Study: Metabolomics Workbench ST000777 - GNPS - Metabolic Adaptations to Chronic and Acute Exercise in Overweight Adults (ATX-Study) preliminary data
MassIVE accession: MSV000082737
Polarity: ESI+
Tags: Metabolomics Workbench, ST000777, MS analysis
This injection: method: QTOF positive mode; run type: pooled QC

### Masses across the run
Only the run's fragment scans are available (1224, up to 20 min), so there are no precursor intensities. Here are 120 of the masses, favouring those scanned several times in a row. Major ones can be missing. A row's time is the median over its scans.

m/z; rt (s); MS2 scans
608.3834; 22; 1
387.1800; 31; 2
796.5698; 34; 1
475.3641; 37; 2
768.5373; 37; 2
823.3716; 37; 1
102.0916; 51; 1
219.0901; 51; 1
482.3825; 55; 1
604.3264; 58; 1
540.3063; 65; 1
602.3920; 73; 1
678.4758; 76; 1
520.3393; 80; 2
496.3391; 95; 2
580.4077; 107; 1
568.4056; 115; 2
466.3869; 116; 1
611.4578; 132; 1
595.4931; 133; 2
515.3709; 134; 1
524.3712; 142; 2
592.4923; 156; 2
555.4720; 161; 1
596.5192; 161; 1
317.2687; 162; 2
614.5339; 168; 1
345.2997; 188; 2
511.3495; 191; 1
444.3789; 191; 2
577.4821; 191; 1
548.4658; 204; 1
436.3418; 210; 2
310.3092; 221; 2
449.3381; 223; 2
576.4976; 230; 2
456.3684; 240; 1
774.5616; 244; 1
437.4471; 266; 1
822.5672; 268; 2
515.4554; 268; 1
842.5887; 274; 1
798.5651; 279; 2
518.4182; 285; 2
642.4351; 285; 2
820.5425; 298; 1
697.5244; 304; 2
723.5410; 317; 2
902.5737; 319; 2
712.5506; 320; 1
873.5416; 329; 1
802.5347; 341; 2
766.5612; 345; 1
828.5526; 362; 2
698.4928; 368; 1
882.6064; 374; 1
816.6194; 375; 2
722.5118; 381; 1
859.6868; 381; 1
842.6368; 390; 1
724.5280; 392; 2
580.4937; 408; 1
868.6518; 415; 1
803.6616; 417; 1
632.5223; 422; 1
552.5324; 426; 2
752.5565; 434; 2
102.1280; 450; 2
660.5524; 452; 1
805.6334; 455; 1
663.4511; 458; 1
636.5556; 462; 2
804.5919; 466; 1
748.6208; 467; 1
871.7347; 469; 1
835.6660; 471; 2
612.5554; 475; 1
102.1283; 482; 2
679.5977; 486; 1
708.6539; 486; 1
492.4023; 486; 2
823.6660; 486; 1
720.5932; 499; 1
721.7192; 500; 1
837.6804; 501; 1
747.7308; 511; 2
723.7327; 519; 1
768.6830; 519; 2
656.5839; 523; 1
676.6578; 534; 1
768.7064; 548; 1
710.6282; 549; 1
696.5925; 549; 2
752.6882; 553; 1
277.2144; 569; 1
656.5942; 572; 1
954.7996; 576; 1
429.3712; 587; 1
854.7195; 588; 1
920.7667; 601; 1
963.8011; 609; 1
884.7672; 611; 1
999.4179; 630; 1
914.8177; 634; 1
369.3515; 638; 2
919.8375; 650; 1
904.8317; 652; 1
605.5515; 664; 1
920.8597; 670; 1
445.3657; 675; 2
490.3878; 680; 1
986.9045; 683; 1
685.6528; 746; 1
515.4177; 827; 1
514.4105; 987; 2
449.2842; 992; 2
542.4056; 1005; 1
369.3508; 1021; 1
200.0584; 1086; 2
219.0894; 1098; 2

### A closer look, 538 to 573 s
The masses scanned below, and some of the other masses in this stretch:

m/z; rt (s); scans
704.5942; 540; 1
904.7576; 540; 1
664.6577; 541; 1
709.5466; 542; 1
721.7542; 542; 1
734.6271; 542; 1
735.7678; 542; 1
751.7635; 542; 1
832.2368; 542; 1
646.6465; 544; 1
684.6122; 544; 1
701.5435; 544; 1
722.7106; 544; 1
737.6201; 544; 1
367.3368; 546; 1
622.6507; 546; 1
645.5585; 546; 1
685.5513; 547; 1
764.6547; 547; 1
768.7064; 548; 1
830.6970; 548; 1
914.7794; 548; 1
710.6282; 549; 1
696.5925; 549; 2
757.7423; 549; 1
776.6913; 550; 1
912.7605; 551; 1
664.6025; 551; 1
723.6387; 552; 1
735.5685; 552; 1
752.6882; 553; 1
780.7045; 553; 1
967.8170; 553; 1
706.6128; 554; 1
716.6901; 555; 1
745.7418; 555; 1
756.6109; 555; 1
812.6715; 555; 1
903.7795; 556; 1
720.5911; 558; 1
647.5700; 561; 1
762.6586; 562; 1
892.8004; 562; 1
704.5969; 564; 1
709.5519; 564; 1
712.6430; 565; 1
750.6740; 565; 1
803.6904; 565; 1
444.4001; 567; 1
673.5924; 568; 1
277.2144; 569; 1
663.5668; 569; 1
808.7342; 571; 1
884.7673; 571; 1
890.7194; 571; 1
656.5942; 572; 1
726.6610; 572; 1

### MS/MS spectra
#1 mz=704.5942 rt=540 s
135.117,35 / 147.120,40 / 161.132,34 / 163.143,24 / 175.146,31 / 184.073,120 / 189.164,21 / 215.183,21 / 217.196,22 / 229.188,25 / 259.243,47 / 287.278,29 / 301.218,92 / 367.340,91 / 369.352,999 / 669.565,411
Lipid CE 20:5;O (C47H74O3, [M+NH4]+); chains and positions are not fixed.
Fragment ions: m/z 259.243 C19H31+ | m/z 301.218 C20H29O2+ | m/z 369.352 C27H45+ | m/z 669.565 C47H73O2+ (loss of H2O + NH3)

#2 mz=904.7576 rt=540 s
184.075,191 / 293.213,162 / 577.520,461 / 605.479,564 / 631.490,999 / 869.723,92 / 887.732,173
C55H98O8, [M+NH4]+: TG 52:4;O2 or an isomer (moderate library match). Only the total of carbons and double bonds is known. Belongs to triacylglycerol.
Fragment ions: m/z 293.213 C18H29O3+ | m/z 577.520 C37H69O4+ | m/z 605.479 C37H65O6+ | m/z 631.490 C39H67O6+ | m/z 887.732 C55H99O8+ (loss of NH3)

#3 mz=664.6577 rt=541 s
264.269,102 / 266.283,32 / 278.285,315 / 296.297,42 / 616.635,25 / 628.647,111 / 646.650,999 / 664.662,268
C43H86NO3+; most likely C43H85NO3 as [M+H]+. No structure assigned. Class: Sphingolipids.
Fragment ions: m/z 264.269 C18H34N+ | m/z 278.285 C19H36N+ | m/z 296.297 C19H38NO+ | m/z 646.650 C43H84NO2+ (loss of H2O) | m/z 664.662 C43H86NO3+ precursor

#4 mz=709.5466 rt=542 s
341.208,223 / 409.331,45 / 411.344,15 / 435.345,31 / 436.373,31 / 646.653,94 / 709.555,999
Elutes with scan 1, and together they fit one molecule, C47H74O3, as [M+NH4]+ there and [M+Na]+ here. Probably CE 20:5;O, C47H74O3, as [M+Na]+. Another ion of the same compound would help confirm this.
Fragment ions: m/z 341.208 C20H30NaO3+ | m/z 436.373 C31H48O+• | m/z 709.555 C47H74NaO3+ precursor

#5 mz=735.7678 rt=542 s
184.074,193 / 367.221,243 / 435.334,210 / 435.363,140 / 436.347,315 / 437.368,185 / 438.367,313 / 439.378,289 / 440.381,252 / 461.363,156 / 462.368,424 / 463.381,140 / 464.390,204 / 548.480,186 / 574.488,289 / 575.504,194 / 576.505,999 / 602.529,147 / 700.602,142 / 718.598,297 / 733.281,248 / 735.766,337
No formula scored well. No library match.

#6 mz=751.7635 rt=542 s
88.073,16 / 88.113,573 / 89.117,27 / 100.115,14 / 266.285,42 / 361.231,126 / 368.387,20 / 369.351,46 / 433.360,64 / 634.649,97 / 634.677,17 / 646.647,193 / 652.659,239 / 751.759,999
Low-mass fragments fit 88.113 C5H14N+. Candidate ion formulas, none certain: C48H99N2O3+ 0.25. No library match.

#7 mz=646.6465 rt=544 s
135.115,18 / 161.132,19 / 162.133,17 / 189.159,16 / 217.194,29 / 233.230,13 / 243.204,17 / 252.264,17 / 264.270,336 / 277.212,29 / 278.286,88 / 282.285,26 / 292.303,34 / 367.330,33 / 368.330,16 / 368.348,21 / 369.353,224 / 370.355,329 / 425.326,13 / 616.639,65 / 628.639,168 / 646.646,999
Elutes with scan 3, and the two masses fit one molecule, C43H85NO3, as [M+H]+ there and [M+H-H2O]+ here. The ion is then C43H84NO2+.
Fragment ions: m/z 161.132 C12H17+ | m/z 217.194 C16H25+ | m/z 264.270 C18H34N+ | m/z 278.286 C19H36N+ | m/z 616.639 C42H82NO+ (loss of CH2O) | m/z 628.639 C43H82NO+ (loss of H2O) | m/z 646.646 C43H84NO2+ precursor

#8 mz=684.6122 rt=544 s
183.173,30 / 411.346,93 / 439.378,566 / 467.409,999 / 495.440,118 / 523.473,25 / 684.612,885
[M+NH4]+ of TG 38:0, C41H78O6 (rule-based lipid annotation). Sum composition; the individual chains are not resolved.
Fragment ions: m/z 411.346 C25H47O4+ | m/z 439.378 C27H51O4+ | m/z 467.409 C29H55O4+ | m/z 495.440 C31H59O4+ | m/z 684.612 C41H82NO6+ precursor

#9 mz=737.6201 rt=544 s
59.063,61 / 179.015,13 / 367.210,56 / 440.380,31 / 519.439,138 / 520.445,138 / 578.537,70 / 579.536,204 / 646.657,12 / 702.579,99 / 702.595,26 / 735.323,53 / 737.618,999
Ion formula probably C47H81N2O4+. Another ion of the same compound would help confirm this.
Fragment ions: m/z 519.439 C33H59O4+ | m/z 579.536 C37H71O4+ | m/z 702.579 C47H76NO3+ (loss of H2O + NH3) | m/z 737.618 C47H81N2O4+ precursor

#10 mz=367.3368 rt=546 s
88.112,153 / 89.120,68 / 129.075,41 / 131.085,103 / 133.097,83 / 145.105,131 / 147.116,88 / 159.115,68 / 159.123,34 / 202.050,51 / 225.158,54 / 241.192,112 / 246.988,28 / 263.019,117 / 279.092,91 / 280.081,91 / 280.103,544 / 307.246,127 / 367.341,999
Low-mass fragments fit 131.085 C10H11+, 88.112 C5H14N+. No formula scored well. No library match.

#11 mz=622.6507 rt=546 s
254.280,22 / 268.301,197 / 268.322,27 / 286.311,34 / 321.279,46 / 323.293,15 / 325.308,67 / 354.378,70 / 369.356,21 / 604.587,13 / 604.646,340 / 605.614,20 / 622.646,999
Composition C41H84NO2+; not identified further. A better scan would help confirm this.

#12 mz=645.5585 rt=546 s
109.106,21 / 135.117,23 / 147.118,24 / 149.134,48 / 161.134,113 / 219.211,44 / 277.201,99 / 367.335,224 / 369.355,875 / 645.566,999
Ion formula probably C45H73O2+. A better scan would help confirm this.

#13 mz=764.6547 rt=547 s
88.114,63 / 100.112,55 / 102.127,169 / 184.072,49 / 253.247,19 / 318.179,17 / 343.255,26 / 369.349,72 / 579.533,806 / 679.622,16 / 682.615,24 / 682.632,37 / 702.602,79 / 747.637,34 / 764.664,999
Low-mass fragments fit 102.127 C6H16N+, 100.112 C6H14N+. No formula scored well. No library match.

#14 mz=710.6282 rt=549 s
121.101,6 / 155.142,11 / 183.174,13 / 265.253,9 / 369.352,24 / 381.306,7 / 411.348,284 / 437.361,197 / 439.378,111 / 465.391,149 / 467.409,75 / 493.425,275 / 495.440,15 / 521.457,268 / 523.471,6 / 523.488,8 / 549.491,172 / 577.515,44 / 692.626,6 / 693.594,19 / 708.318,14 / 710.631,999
triacylglycerol; TG 40:1; C43H80O6; [M+NH4]+.
Fragment ions: m/z 183.174 C12H23O+ | m/z 369.352 C27H45+ | m/z 411.348 C25H47O4+ | m/z 437.361 C27H49O4+ | m/z 439.378 C27H51O4+ | m/z 465.391 C29H53O4+ | m/z 467.409 C29H55O4+ | m/z 493.425 C31H57O4+ | m/z 495.440 C31H59O4+ | m/z 521.457 C33H61O4+ | m/z 549.491 C35H65O4+ | m/z 710.631 C43H84NO6+ precursor

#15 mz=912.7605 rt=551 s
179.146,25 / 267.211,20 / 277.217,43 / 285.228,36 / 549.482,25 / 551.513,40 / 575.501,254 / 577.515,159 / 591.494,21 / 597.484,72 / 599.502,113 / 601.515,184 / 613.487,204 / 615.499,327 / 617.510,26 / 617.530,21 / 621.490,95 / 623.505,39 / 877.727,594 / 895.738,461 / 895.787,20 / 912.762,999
Ion formula probably C57H102NO7+.
Fragment ions: m/z 277.217 C18H29O2+ | m/z 575.501 C37H67O4+ | m/z 599.502 C39H67O4+ | m/z 613.487 C39H65O5+ | m/z 615.499 C39H67O5+ | m/z 623.505 C41H67O4+ | m/z 877.727 C57H97O6+ (loss of H2O + NH3) | m/z 895.738 C57H99O7+ (loss of NH3) | m/z 912.762 C57H102NO7+ precursor

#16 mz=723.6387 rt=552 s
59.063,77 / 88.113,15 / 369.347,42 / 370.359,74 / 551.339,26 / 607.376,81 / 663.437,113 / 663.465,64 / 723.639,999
Ion formula probably C47H83N2O3+. Another ion of the same compound would help confirm this.

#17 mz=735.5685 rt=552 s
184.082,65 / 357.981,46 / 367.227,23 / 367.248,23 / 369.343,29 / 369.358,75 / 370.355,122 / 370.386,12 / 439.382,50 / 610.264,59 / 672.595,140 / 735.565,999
Ion formula probably C49H76NaO3+. Another ion of the same compound would help confirm this.

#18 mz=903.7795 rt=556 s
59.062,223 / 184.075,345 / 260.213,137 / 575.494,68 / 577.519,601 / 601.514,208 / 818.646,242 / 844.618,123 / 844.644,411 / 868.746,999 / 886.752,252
Neutral losses: NH3 to 886.752, H2O + NH3 to 868.746. No formula scored well. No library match.

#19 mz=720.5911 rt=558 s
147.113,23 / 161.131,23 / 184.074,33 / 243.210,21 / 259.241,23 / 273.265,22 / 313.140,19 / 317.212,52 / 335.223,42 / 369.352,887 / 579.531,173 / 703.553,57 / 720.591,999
[M+NH4]+ of C47H74O4; best candidate, uncertain: CCCCCC(O)C=CC1C(=O)C=CC1CC=CCCCC(=O)OC1CCC2(C)C(=CCC3C2CCC2(C)C(C(C)CCCC(C)C)CCC32)C1. Class: Steroids and steroid derivatives.
Fragment ions: m/z 317.212 C20H29O3+ | m/z 335.223 C20H31O4+ | m/z 369.352 C27H45+ | m/z 579.531 C37H71O4+ | m/z 720.591 C47H78NO4+ precursor
Chance of each structure for C47H74O4 [M+NH4]+: CCCCCC(O)C=CC1C(=O)C=CC1CC=CCCCC(=O)OC1CCC2(C)C(=CCC3C2CCC2(C)C(C(C)CCCC(C)C)CCC32)C1 0.70 | something else 0.30

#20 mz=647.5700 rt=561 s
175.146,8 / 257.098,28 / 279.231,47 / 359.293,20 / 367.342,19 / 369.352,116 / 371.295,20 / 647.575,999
A weak lead: CE 18:3, C45H74O2, [M+H]+.
Fragment ions: m/z 279.231 C18H31O2+ | m/z 359.293 C24H39O2+ | m/z 369.352 C27H45+ | m/z 371.295 C25H39O2+ | m/z 647.575 C45H75O2+ precursor

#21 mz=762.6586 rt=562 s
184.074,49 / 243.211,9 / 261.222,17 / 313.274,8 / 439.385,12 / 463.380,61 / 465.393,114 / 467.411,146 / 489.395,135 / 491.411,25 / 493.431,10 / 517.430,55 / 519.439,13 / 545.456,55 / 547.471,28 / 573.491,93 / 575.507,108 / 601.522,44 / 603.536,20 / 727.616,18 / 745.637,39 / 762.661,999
triacylglycerol; TG 44:3; C47H84O6; [M+NH4]+. Sum composition; the individual chains are not resolved.
Fragment ions: m/z 243.211 C18H27+ | m/z 261.222 C18H29O+ | m/z 313.274 C19H37O3+ | m/z 463.380 C29H51O4+ | m/z 465.393 C29H53O4+ | m/z 467.411 C29H55O4+ | m/z 489.395 C31H53O4+ | m/z 491.411 C31H55O4+ | m/z 519.439 C33H59O4+ | m/z 545.456 C35H61O4+ | m/z 547.471 C35H63O4+ | m/z 573.491 C37H65O4+ | m/z 575.507 C37H67O4+ | m/z 601.522 C39H69O4+ | m/z 603.536 C39H71O4+ | m/z 745.637 C47H85O6+ (loss of NH3) | m/z 762.661 C47H88NO6+ precursor

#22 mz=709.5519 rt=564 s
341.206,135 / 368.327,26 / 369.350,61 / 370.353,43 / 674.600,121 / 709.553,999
Composition C47H74NaO3+; not identified further. Another ion of the same compound would help confirm this.

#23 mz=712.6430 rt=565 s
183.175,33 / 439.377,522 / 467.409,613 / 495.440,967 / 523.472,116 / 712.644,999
Level 3: TG 40:0 | C43H82O6 | [M+NH4]+.
Fragment ions: m/z 439.377 C27H51O4+ | m/z 467.409 C29H55O4+ | m/z 495.440 C31H59O4+ | m/z 523.472 C33H63O4+ | m/z 712.644 C43H86NO6+ precursor

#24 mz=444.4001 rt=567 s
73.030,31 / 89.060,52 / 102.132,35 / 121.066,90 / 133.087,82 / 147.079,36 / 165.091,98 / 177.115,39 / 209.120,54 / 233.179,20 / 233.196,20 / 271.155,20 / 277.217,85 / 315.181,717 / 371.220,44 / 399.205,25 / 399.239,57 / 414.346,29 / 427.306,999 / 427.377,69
Low-mass fragments fit 133.087 C6H13O3+, 89.060 C4H9O2+. No formula scored well. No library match.

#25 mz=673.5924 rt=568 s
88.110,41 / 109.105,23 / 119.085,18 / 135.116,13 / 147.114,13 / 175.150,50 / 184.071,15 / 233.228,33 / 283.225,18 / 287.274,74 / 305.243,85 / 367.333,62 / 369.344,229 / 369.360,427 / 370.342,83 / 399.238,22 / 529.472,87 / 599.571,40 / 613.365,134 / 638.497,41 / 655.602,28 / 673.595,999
Ion formula probably C47H77O2+.

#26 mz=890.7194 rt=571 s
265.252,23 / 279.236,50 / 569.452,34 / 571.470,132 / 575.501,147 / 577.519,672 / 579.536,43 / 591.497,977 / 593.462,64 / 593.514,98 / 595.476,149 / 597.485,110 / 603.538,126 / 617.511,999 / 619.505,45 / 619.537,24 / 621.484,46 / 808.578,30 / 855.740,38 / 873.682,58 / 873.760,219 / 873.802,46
Ion formula probably C57H96NO6+.
Fragment ions: m/z 571.470 C37H63O4+ | m/z 575.501 C37H67O4+ | m/z 577.519 C37H69O4+ | m/z 579.536 C37H71O4+ | m/z 591.497 C37H67O5+ | m/z 593.514 C37H69O5+ | m/z 595.476 C39H63O4+ | m/z 597.485 C39H65O4+ | m/z 617.511 C39H69O5+ | m/z 619.505 C42H67O3+

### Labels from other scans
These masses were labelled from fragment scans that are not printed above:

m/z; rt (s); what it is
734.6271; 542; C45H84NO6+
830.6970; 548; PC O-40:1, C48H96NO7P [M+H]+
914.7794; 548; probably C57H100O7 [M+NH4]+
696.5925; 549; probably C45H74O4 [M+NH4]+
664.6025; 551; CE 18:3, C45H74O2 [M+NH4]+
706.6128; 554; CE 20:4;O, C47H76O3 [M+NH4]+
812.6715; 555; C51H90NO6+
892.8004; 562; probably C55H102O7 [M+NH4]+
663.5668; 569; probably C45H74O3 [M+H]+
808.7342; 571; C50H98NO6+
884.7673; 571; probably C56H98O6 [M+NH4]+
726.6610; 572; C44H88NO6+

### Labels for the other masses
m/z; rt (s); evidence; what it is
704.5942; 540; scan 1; CE 20:5;O, C47H74O3 [M+NH4]+
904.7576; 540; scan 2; tentatively TG 52:4;O2 or an isomer, C55H98O8 [M+NH4]+
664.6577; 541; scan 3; probably C43H85NO3 [M+H]+
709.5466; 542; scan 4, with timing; probably [M+Na]+ of the molecule that gives 704.5942 (CE 20:5;O)
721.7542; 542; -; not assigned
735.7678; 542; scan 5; not assigned
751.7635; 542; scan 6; not assigned
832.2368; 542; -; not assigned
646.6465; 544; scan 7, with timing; probably [M+H-H2O]+ of the molecule that gives 664.6577 (C43H85NO3)
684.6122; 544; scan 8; TG 38:0, C41H78O6 [M+NH4]+
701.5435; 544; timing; probably [M+Na]+ of the molecule that gives 696.5925 (C45H74O4)
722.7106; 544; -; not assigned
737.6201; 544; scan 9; tentatively C47H81N2O4+
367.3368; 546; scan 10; not assigned
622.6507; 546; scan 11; probably C41H84NO2+
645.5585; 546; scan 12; tentatively C45H73O2+
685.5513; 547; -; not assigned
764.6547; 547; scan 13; not assigned
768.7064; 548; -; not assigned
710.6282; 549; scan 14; TG 40:1, C43H80O6 [M+NH4]+
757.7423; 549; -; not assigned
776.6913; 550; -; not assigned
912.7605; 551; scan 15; tentatively C57H102NO7+
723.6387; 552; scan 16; tentatively C47H83N2O3+
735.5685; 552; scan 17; tentatively C49H76NaO3+
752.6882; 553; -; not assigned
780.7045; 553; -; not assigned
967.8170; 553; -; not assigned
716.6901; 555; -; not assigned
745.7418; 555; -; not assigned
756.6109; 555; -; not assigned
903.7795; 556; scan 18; not assigned
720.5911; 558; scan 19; tentatively CCCCCC(O)C=CC1C(=O)C=CC1CC=CCCCC(=O)OC1CCC2(C)C(=CCC3C2CCC2(C)C(C(C)CCCC(C)C)CCC32)C1, C47H74O4 [M+NH4]+
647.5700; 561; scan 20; tentatively CE 18:3, C45H74O2 [M+H]+
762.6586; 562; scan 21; TG 44:3, C47H84O6 [M+NH4]+
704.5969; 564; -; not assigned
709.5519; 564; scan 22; probably C47H74NaO3+
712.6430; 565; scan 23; TG 40:0, C43H82O6 [M+NH4]+
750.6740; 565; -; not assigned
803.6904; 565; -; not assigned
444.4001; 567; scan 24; not assigned
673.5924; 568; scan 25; tentatively C47H77O2+
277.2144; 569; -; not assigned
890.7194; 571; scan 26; tentatively C57H96NO6+
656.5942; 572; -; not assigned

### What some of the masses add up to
- At 540 s, 2 masses probably come from one molecule, CE 20:5;O (C47H74O3): 704.5942 [M+NH4]+ and 709.5466 [M+Na]+.
- At 541 s, 2 masses probably come from one molecule, C43H85NO3: 664.6577 [M+H]+ and 646.6465 [M+H-H2O]+.
- At 549 s, 2 masses probably come from one molecule, C45H74O4: 696.5925 [M+NH4]+ and 701.5435 [M+Na]+.